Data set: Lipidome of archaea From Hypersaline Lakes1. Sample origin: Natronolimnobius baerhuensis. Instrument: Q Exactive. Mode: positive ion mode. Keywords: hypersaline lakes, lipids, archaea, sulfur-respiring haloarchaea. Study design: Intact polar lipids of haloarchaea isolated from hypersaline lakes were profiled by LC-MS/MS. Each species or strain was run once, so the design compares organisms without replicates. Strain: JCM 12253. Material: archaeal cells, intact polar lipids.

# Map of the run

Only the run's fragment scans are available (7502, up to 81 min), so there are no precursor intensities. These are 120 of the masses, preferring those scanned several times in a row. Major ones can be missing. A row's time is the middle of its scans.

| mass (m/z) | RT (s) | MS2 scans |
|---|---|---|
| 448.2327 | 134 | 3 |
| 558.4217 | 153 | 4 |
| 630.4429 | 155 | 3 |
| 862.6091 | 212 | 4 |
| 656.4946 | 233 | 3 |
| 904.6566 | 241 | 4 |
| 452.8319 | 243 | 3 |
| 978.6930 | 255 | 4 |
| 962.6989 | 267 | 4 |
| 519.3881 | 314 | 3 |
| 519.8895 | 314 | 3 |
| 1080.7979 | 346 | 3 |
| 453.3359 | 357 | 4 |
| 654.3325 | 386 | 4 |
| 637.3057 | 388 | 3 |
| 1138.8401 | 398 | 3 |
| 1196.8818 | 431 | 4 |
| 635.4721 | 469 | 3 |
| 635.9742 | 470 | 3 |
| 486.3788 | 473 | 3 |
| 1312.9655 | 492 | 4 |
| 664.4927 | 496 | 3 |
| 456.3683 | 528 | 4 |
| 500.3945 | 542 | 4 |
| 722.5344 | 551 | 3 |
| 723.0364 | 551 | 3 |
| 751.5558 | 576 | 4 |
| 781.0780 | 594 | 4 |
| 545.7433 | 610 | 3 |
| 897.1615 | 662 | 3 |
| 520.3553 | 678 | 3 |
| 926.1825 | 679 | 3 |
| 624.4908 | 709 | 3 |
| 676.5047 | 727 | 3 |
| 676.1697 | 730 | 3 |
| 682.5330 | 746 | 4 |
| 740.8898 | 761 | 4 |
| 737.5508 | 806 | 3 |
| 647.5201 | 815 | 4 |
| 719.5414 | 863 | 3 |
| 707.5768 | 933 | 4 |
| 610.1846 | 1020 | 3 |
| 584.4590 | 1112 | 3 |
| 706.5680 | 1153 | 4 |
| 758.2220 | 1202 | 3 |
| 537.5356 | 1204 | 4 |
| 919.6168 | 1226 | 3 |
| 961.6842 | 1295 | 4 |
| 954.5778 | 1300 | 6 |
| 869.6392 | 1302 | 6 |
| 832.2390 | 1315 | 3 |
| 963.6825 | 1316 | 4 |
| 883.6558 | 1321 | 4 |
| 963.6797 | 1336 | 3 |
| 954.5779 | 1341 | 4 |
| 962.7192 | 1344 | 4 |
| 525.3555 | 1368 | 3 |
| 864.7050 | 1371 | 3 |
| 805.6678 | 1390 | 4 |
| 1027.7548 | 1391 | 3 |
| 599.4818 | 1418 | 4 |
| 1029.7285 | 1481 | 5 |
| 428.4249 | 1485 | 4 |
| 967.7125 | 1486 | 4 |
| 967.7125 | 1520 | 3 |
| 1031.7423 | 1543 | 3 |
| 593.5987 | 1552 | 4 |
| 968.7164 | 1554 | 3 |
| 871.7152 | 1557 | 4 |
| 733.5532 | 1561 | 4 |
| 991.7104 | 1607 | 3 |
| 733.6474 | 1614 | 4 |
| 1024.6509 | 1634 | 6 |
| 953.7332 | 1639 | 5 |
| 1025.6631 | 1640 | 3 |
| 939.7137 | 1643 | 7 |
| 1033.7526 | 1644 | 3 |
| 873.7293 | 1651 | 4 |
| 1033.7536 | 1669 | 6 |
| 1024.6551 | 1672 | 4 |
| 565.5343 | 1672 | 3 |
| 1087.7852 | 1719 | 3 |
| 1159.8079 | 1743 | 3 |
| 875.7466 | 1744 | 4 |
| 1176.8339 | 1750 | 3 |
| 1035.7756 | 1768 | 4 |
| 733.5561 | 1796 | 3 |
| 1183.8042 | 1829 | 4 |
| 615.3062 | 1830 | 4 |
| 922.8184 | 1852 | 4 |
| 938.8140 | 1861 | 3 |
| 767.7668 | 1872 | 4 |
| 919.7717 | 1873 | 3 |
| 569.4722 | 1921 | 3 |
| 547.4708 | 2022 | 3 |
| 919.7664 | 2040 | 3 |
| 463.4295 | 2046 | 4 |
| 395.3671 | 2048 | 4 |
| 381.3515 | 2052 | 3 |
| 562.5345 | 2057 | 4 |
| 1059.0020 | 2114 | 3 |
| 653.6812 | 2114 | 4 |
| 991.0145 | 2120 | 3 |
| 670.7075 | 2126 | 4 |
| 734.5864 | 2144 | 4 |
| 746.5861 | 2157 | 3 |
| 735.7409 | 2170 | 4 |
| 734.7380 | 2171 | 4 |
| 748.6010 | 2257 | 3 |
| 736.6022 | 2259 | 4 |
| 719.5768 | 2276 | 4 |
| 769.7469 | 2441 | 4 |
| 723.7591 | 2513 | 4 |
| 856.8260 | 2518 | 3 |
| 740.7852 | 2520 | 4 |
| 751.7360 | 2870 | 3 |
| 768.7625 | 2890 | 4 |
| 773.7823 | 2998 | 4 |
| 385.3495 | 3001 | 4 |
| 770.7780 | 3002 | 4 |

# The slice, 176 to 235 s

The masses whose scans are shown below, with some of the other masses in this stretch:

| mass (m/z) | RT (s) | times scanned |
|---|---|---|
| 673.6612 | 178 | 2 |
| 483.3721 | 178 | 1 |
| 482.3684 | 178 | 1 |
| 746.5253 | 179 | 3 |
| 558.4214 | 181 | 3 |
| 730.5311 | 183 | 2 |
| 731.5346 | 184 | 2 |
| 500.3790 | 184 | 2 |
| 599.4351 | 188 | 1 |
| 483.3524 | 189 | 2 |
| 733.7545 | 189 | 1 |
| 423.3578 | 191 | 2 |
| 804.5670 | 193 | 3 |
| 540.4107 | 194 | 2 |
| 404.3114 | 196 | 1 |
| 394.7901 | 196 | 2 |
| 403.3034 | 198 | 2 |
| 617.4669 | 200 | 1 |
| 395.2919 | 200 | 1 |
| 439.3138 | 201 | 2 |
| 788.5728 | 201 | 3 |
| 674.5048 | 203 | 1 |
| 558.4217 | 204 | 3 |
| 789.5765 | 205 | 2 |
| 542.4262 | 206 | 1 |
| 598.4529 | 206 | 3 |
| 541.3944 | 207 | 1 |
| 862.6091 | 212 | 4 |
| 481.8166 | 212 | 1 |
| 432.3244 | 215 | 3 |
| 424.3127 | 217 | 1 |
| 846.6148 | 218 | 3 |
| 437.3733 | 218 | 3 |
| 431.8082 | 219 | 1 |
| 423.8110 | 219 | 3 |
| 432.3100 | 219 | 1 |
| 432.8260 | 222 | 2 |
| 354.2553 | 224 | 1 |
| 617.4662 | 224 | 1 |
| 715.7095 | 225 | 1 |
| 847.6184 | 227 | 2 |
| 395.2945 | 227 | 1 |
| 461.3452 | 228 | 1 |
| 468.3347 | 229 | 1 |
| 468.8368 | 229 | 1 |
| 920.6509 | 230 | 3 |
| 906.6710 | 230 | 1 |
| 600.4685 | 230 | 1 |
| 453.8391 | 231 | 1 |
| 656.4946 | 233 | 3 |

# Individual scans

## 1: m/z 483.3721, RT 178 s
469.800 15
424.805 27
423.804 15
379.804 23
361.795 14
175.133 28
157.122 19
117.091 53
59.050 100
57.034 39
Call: Likely formula C24H48O8 ([M+NH4]+, ion C24H52NO8+). What was isolated is the M+1 isotope of that ion.

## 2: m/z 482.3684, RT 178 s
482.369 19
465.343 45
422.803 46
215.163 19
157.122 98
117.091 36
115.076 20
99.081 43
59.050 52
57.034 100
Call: Likely formula C24H48O8 ([M+NH4]+, ion C24H52NO8+).
Candidates for C24H48O8 [M+NH4]+, with the chance of each:
C=CCOCC(C)OCC(C)OCC(C)OCC(C)OCC(C)OCC(C)OCC(C)O (in silico): 0.17
C=CCOC(C)COC(C)COC(C)COC(C)COC(C)COC(C)COC(C)CO (in silico): 0.03
other: 0.80

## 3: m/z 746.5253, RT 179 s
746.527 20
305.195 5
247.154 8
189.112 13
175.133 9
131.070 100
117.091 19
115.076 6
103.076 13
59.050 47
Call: Peaks explained: 131.070 C6H11O3+, 117.091 C6H13O2+, 59.050 C3H7O+. Likely formula C36H72O14 ([M+NH4]+, ion C36H76NO14+). Likely class: Organooxygen compounds.
Candidates for C36H72O14 [M+NH4]+, with the chance of each:
CC(O)COC(C)COC(C)COC(C)COC(C)COC(C)COC(C)COC(C)COC(C)COC(C)COC(C)COCCC(=O)O: 0.16
other: 0.84

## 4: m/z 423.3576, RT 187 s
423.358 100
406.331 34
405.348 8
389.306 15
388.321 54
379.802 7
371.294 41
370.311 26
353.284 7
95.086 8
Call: Losses from the precursor: H2O to 405.348, H2O + NH3 to 388.321. Low-mass fragments fit 95.086 C7H11+.

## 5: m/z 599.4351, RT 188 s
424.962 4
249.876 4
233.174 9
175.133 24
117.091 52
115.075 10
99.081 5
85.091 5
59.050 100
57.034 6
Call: Fragment formulas: 117.091 C6H13O2+, 59.050 C3H7O+. [M+H]+, C30H62O11, O(CC(C)OCC(C)OCC(C)OCC(C)OCC(C)OCC(C)OCC(C)O)C(C)COC(C)COC(C)CO, PPG (10) [level 2]. Belongs to Organic oxygen compounds / Organooxygen compounds.

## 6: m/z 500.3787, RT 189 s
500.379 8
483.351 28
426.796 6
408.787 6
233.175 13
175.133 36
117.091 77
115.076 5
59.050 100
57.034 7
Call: Fragments: 175.133 C9H19O3+, 117.091 C6H13O2+, 59.050 C3H7O+. PPG (8), CC(O)COC(C)COC(C)COC(C)COC(C)COC(C)COC(C)COC(C)CO or a close isomer (C24H50O9, [M+NH4]+). Likely class: Organooxygen compounds.
Candidates for C24H50O9 [M+NH4]+, with the chance of each:
PPG (8), CC(O)COC(C)COC(C)COC(C)COC(C)COC(C)COC(C)COC(C)CO: 0.35
CC(O)COC(C)COC(C)COC(C)COCC(C)OCC(C)OCC(C)OCC(C)O: 0.06
other: 0.59

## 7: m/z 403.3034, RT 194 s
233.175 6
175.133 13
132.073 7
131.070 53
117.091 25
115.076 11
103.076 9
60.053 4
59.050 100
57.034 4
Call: Low-mass fragments fit 117.091 C6H13O2+, 115.076 C6H11O2+, 103.076 C5H11O2+.

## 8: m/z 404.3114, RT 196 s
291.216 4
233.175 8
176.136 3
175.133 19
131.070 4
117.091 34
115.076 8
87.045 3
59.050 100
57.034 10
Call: Low-mass fragments fit 117.091 C6H13O2+, 115.076 C6H11O2+.

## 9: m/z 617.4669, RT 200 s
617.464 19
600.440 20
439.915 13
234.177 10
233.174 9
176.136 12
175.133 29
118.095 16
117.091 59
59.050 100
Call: [M+NH4]+ of C30H62O11, probably PPG (10), CC(O)COC(C)COC(C)COC(C)COC(C)COC(C)COC(C)COC(C)COC(C)COC(C)CO. Likely class: Organooxygen compounds. What was isolated is the M+1 isotope of that ion.

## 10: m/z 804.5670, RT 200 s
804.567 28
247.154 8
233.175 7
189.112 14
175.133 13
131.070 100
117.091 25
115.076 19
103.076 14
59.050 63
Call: Best ion formula, uncertain: C39H82NO15+.
Candidates for C39H78O15 [M+NH4]+, with the chance of each:
CC(O)COC(C)COC(C)COC(C)COC(C)COC(C)COC(C)COC(C)COC(C)COC(C)COC(C)COC(C)COC(C)C(=O)O (in silico): 0.11
CC(O)COC(C)COC(C)COC(C)COC(C)COC(C)COC(C)COC(C)COC(C)COC(C)COC(C)COC(C)COCCC(=O)O: 0.06
other: 0.83

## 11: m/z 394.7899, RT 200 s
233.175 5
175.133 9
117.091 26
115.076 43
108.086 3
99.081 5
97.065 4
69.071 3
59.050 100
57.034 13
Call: Low-mass fragments fit 117.091 C6H13O2+, 115.076 C6H11O2+, 99.081 C6H11O+.

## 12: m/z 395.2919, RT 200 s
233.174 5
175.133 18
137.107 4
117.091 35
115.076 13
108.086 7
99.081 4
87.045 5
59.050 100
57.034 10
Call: Low-mass fragments fit 117.091 C6H13O2+, 115.076 C6H11O2+.

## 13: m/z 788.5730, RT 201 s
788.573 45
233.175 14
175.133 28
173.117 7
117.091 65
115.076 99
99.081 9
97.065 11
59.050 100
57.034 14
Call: Best ion formula, uncertain: C39H82NO14+.

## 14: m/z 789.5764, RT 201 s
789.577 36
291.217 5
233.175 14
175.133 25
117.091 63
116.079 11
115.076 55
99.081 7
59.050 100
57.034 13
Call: Low-mass fragments fit 117.091 C6H13O2+, 115.076 C6H11O2+, 99.081 C6H11O+.

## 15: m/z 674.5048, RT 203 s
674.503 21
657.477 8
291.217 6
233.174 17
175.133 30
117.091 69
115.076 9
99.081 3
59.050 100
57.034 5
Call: Fragments: 175.133 C9H19O3+, 117.091 C6H13O2+, 115.076 C6H11O2+, 59.050 C3H7O+. [M+NH4]+ of C33H68O12, probably PPG (11), CC(O)COC(C)COC(C)COC(C)COC(C)COC(C)COC(C)COC(C)COC(C)COC(C)COC(C)CO.
Candidates for C33H68O12 [M+NH4]+, with the chance of each:
PPG (11), CC(O)COC(C)COC(C)COC(C)COC(C)COC(C)COC(C)COC(C)COC(C)COC(C)COC(C)CO: 0.71
other: 0.29

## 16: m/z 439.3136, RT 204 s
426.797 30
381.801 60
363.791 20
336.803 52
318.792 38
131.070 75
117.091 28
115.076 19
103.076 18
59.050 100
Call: Low-mass fragments fit 131.070 C6H11O3+, 117.091 C6H13O2+, 115.076 C6H11O2+, 103.076 C5H11O2+.

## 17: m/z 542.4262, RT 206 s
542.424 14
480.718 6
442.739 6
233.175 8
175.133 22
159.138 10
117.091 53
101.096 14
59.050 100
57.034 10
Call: Fragment formulas: 175.133 C9H19O3+, 117.091 C6H13O2+, 59.050 C3H7O+. Likely formula C27H56O9 ([M+NH4]+, ion C27H60NO9+). Likely class: Organooxygen compounds.
Candidates for C27H56O9 [M+NH4]+, with the chance of each:
CCCOC(C)COC(C)COC(C)COC(C)COC(C)COC(C)COC(C)COC(C)CO: 0.21
CC(O)COC(C)COC(C)COC(C)COC(C)COC(C)COC(C)COC(C)COC(C)C (in silico): 0.15
other: 0.64

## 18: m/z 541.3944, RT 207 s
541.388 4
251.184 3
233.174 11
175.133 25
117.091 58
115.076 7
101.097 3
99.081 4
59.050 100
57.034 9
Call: [M+H]+, C27H56O10, CC(O)COC(C)COC(C)COC(C)COC(C)COC(C)COC(C)COC(C)COC(C)CO, PPG (9) [level 2]

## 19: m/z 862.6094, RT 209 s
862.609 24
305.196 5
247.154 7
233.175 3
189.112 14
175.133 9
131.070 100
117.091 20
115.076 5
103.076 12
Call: Fragment formulas: 131.070 C6H11O3+, 117.091 C6H13O2+. Best ion formula, uncertain: C42H88NO16+.
Candidates for C42H84O16 [M+NH4]+, with the chance of each:
CC(O)COC(C)COC(C)COC(C)COC(C)COC(C)COC(C)COC(C)COC(C)COC(C)COC(C)COC(C)COC(C)COC(C)C(=O)O (in silico): 0.08
CC(O)COC(C)COC(C)COC(C)COC(C)COC(C)COC(C)COC(C)COC(C)COC(C)COC(C)COC(C)COC(C)COCCC(=O)O: 0.05
other: 0.87

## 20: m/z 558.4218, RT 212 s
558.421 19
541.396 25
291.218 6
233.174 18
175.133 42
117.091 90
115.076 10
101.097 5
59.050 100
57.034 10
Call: Appears at about the same time as scan 18, and together they fit one molecule, C27H56O10, as [M+H]+ there and [M+NH4]+ here. Assigned product ions: 175.133 C9H19O3+, 117.091 C6H13O2+, 59.050 C3H7O+. [M+NH4]+ of C27H56O10, probably PPG (9), CC(O)COC(C)COC(C)COC(C)COC(C)COC(C)COC(C)COC(C)COC(C)CO. Likely class: Organooxygen compounds.
Candidates for C27H56O10 [M+NH4]+, with the chance of each:
PPG (9), CC(O)COC(C)COC(C)COC(C)COC(C)COC(C)COC(C)COC(C)COC(C)CO: 0.86
other: 0.14

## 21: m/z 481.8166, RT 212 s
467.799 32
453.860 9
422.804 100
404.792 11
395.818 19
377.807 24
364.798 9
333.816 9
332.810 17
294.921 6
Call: Likely inorganic or metal-containing ion.

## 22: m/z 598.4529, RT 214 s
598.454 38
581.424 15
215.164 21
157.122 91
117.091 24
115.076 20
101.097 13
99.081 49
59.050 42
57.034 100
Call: Likely formula C30H60O10 ([M+NH4]+, ion C30H64NO10+).
Candidates for C30H60O10 [M+NH4]+, with the chance of each:
C=CCOCC(C)OCC(C)OCC(C)OCC(C)OCC(C)OCC(C)OCC(C)OCC(C)OCC(C)O (in silico): 0.08
C=CCOC(C)COC(C)COC(C)COC(C)COC(C)COC(C)COC(C)COC(C)COC(C)CO (in silico): 0.08
other: 0.84

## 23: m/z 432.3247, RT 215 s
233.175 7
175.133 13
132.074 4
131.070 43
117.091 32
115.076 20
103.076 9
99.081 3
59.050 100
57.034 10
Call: Low-mass fragments fit 131.070 C6H11O3+, 117.091 C6H13O2+, 115.076 C6H11O2+, 103.076 C5H11O2+.

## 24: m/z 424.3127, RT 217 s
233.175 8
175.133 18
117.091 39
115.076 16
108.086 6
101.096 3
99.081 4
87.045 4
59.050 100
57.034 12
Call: Low-mass fragments fit 117.091 C6H13O2+, 115.076 C6H11O2+.

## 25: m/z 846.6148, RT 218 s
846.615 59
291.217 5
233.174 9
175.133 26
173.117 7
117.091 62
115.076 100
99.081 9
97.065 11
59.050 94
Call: Best ion formula, uncertain: C42H88NO15+.
Candidates for C42H84O15 [M+NH4]+, with the chance of each:
CC(O)COC(C)COC(C)COC(C)COC(C)COC(C)COC(C)COC(C)COC(C)COC(C)COC(C)COC(C)COC(C)COCC1CO1 (in silico): 0.07
CC(CO)OCC(C)OCC(C)OCC(C)OCC(C)OCC(C)OCC(C)OCC(C)OCC(C)OCC(C)OCC(C)OCC(C)OCC(C)OCC1CO1 (in silico): 0.03
other: 0.90

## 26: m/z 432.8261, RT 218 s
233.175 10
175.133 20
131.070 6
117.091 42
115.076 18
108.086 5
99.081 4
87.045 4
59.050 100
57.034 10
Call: Low-mass fragments fit 117.091 C6H13O2+, 115.076 C6H11O2+.

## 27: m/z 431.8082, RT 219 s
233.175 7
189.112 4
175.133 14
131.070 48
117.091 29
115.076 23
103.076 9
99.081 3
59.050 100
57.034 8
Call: Low-mass fragments fit 131.070 C6H11O3+, 117.091 C6H13O2+, 115.076 C6H11O2+, 103.076 C5H11O2+.

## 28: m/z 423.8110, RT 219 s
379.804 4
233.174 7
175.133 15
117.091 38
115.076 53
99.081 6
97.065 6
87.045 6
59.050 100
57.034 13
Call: Low-mass fragments fit 117.091 C6H13O2+, 115.076 C6H11O2+, 99.081 C6H11O+, 97.065 C6H9O+, 87.045 C4H7O2+.

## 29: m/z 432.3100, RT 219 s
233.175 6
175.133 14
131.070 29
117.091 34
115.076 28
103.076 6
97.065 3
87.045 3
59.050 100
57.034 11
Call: Low-mass fragments fit 131.070 C6H11O3+, 117.091 C6H13O2+, 115.076 C6H11O2+, 103.076 C5H11O2+.

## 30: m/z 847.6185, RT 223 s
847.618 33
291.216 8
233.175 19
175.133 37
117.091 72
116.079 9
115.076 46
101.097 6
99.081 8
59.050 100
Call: Low-mass fragments fit 117.091 C6H13O2+, 115.076 C6H11O2+, 101.097 C6H13O+, 99.081 C6H11O+.

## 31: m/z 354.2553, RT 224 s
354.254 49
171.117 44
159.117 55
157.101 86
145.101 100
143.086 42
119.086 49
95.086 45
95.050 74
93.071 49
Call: Low-mass fragments fit 159.117 C12H15+, 157.101 C12H13+, 119.086 C9H11+, 95.050 C6H7O+, 93.071 C7H9+.

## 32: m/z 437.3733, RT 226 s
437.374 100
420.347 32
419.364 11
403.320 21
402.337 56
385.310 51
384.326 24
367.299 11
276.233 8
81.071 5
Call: Losses from the precursor: NH3 to 420.347, H2O to 419.364, H2O + NH3 to 402.337. Low-mass fragments fit 81.071 C6H9+.

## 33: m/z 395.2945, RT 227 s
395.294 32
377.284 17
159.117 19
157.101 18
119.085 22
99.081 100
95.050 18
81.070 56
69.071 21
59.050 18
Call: Ion formula C27H39O2+; adduct and structure open.

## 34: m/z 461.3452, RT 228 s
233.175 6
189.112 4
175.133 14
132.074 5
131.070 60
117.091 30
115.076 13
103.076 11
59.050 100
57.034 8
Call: Low-mass fragments fit 131.070 C6H11O3+, 117.091 C6H13O2+, 115.076 C6H11O2+, 103.076 C5H11O2+.

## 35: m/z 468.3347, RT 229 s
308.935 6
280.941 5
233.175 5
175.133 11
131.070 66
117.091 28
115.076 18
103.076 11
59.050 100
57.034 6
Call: Low-mass fragments fit 131.070 C6H11O3+, 117.091 C6H13O2+, 115.076 C6H11O2+, 103.076 C5H11O2+.

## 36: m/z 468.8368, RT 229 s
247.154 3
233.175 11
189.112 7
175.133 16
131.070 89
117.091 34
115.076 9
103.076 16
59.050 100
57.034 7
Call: Low-mass fragments fit 131.070 C6H11O3+, 117.091 C6H13O2+, 115.076 C6H11O2+, 103.076 C5H11O2+.

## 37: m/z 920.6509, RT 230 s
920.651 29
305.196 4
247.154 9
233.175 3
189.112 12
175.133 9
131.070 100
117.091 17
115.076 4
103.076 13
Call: Best ion formula, uncertain: C45H94NO17+.
Candidates for C45H90O17 [M+NH4]+, with the chance of each:
CC(O)COC(C)COC(C)COC(C)COC(C)COC(C)COC(C)COC(C)COC(C)COC(C)COC(C)COC(C)COC(C)COC(C)COC(C)C(=O)O (in silico): 0.12
CC(O)COC(C)COC(C)COC(C)COC(C)COC(C)COC(C)COC(C)COC(C)COC(C)COC(C)COC(C)COC(C)COC(C)COCCC(=O)O: 0.05
other: 0.83

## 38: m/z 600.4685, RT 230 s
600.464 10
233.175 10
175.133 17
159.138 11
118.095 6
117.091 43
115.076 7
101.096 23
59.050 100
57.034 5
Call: Likely formula C30H62O10 ([M+NH4]+, ion C30H66NO10+). Likely class: Organooxygen compounds.

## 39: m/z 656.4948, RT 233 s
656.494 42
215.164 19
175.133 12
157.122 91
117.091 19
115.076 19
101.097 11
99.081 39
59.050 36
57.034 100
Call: Likely formula C33H66O11 ([M+NH4]+, ion C33H70NO11+). Likely class: Organooxygen compounds.
Candidates for C33H66O11 [M+NH4]+, with the chance of each:
C=CCOCC(C)OCC(C)OCC(C)OCC(C)OCC(C)OCC(C)OCC(C)OCC(C)OCC(C)OCC(C)O (in silico): 0.10
C=CCOC(C)COC(C)COC(C)COC(C)COC(C)COC(C)COC(C)COC(C)COC(C)COC(C)CO (in silico): 0.08
CCC(C)(C)C(=O)OCC(C)OCC(C)OCC(C)OCC(C)OCC(C)OCC(C)OCC(C)OCC(C)OCC(C)O: 0.03
C=CCOCCCOCCCOCCCOCCCOCCCOCCCOCCCOCCCOCCCOCC(C)O: 0.03
other: 0.76

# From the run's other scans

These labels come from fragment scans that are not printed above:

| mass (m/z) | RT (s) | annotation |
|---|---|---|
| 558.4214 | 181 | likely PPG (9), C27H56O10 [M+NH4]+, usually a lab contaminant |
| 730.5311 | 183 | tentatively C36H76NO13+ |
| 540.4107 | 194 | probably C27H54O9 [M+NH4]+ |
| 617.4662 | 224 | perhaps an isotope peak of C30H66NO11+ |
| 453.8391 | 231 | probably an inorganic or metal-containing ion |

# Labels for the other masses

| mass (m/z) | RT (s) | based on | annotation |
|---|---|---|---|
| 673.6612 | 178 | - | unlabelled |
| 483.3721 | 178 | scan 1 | perhaps an isotope peak of C24H52NO8+ |
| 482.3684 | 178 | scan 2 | probably C24H48O8 [M+NH4]+ |
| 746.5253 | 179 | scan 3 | probably C36H72O14 [M+NH4]+ |
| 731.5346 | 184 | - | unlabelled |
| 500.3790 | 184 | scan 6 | PPG (8) or an isomer, C24H50O9 [M+NH4]+, usually a lab contaminant |
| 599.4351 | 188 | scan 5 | putatively PPG (10), C30H62O11 [M+H]+, usually a lab contaminant |
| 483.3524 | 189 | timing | probably [M+H]+ of the molecule that gives 500.3790 (PPG (8) or an isomer), usually a lab contaminant |
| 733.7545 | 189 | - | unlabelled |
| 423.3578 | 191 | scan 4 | unlabelled |
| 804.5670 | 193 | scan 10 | tentatively C39H82NO15+ |
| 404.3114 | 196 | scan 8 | unlabelled |
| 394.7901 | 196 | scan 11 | unlabelled |
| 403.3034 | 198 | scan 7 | unlabelled |
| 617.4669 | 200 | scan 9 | perhaps an isotope peak of C30H66NO11+ |
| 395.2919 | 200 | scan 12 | unlabelled |
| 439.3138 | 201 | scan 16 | unlabelled |
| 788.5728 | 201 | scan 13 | tentatively C39H82NO14+ |
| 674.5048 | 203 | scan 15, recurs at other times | likely PPG (11), C33H68O12 [M+NH4]+, usually a lab contaminant (perhaps background, or a peak's tail) |
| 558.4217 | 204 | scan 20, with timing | probably [M+NH4]+ of the molecule that gives 541.3944 (putatively PPG (9)), usually a lab contaminant |
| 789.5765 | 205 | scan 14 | unlabelled |
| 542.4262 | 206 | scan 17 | probably C27H56O9 [M+NH4]+ |
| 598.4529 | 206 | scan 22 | probably C30H60O10 [M+NH4]+ |
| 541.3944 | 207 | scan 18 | putatively PPG (9), C27H56O10 [M+H]+, usually a lab contaminant |
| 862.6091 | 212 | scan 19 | tentatively C42H88NO16+ |
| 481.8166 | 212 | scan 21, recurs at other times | probably an inorganic or metal-containing ion (perhaps background, or a peak's tail) |
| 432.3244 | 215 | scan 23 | unlabelled |
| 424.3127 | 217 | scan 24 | unlabelled |
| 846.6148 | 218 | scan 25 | tentatively C42H88NO15+ |
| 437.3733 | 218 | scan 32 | unlabelled |
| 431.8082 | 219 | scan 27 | unlabelled |
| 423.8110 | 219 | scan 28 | unlabelled |
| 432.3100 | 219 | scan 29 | unlabelled |
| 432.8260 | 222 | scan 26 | unlabelled |
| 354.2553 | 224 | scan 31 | unlabelled |
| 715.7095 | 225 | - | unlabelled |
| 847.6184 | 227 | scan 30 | unlabelled |
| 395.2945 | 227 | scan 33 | C27H39O2+ |
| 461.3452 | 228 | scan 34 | unlabelled |
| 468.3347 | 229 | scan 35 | unlabelled |
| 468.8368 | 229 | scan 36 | unlabelled |
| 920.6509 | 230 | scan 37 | tentatively C45H94NO17+ |
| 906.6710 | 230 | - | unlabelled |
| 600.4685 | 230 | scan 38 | probably C30H62O10 [M+NH4]+ |
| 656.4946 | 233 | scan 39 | probably C33H66O11 [M+NH4]+ |

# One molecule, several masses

- At 184 s, 2 masses probably come from one molecule, PPG (8) or an isomer (C24H50O9), usually a lab contaminant: 500.3790 [M+NH4]+ and 483.3524 [M+H]+.
- At 207 s, 2 masses probably come from one molecule, putatively PPG (9) (C27H56O10), usually a lab contaminant: 541.3944 [M+H]+ and 558.4217 [M+NH4]+.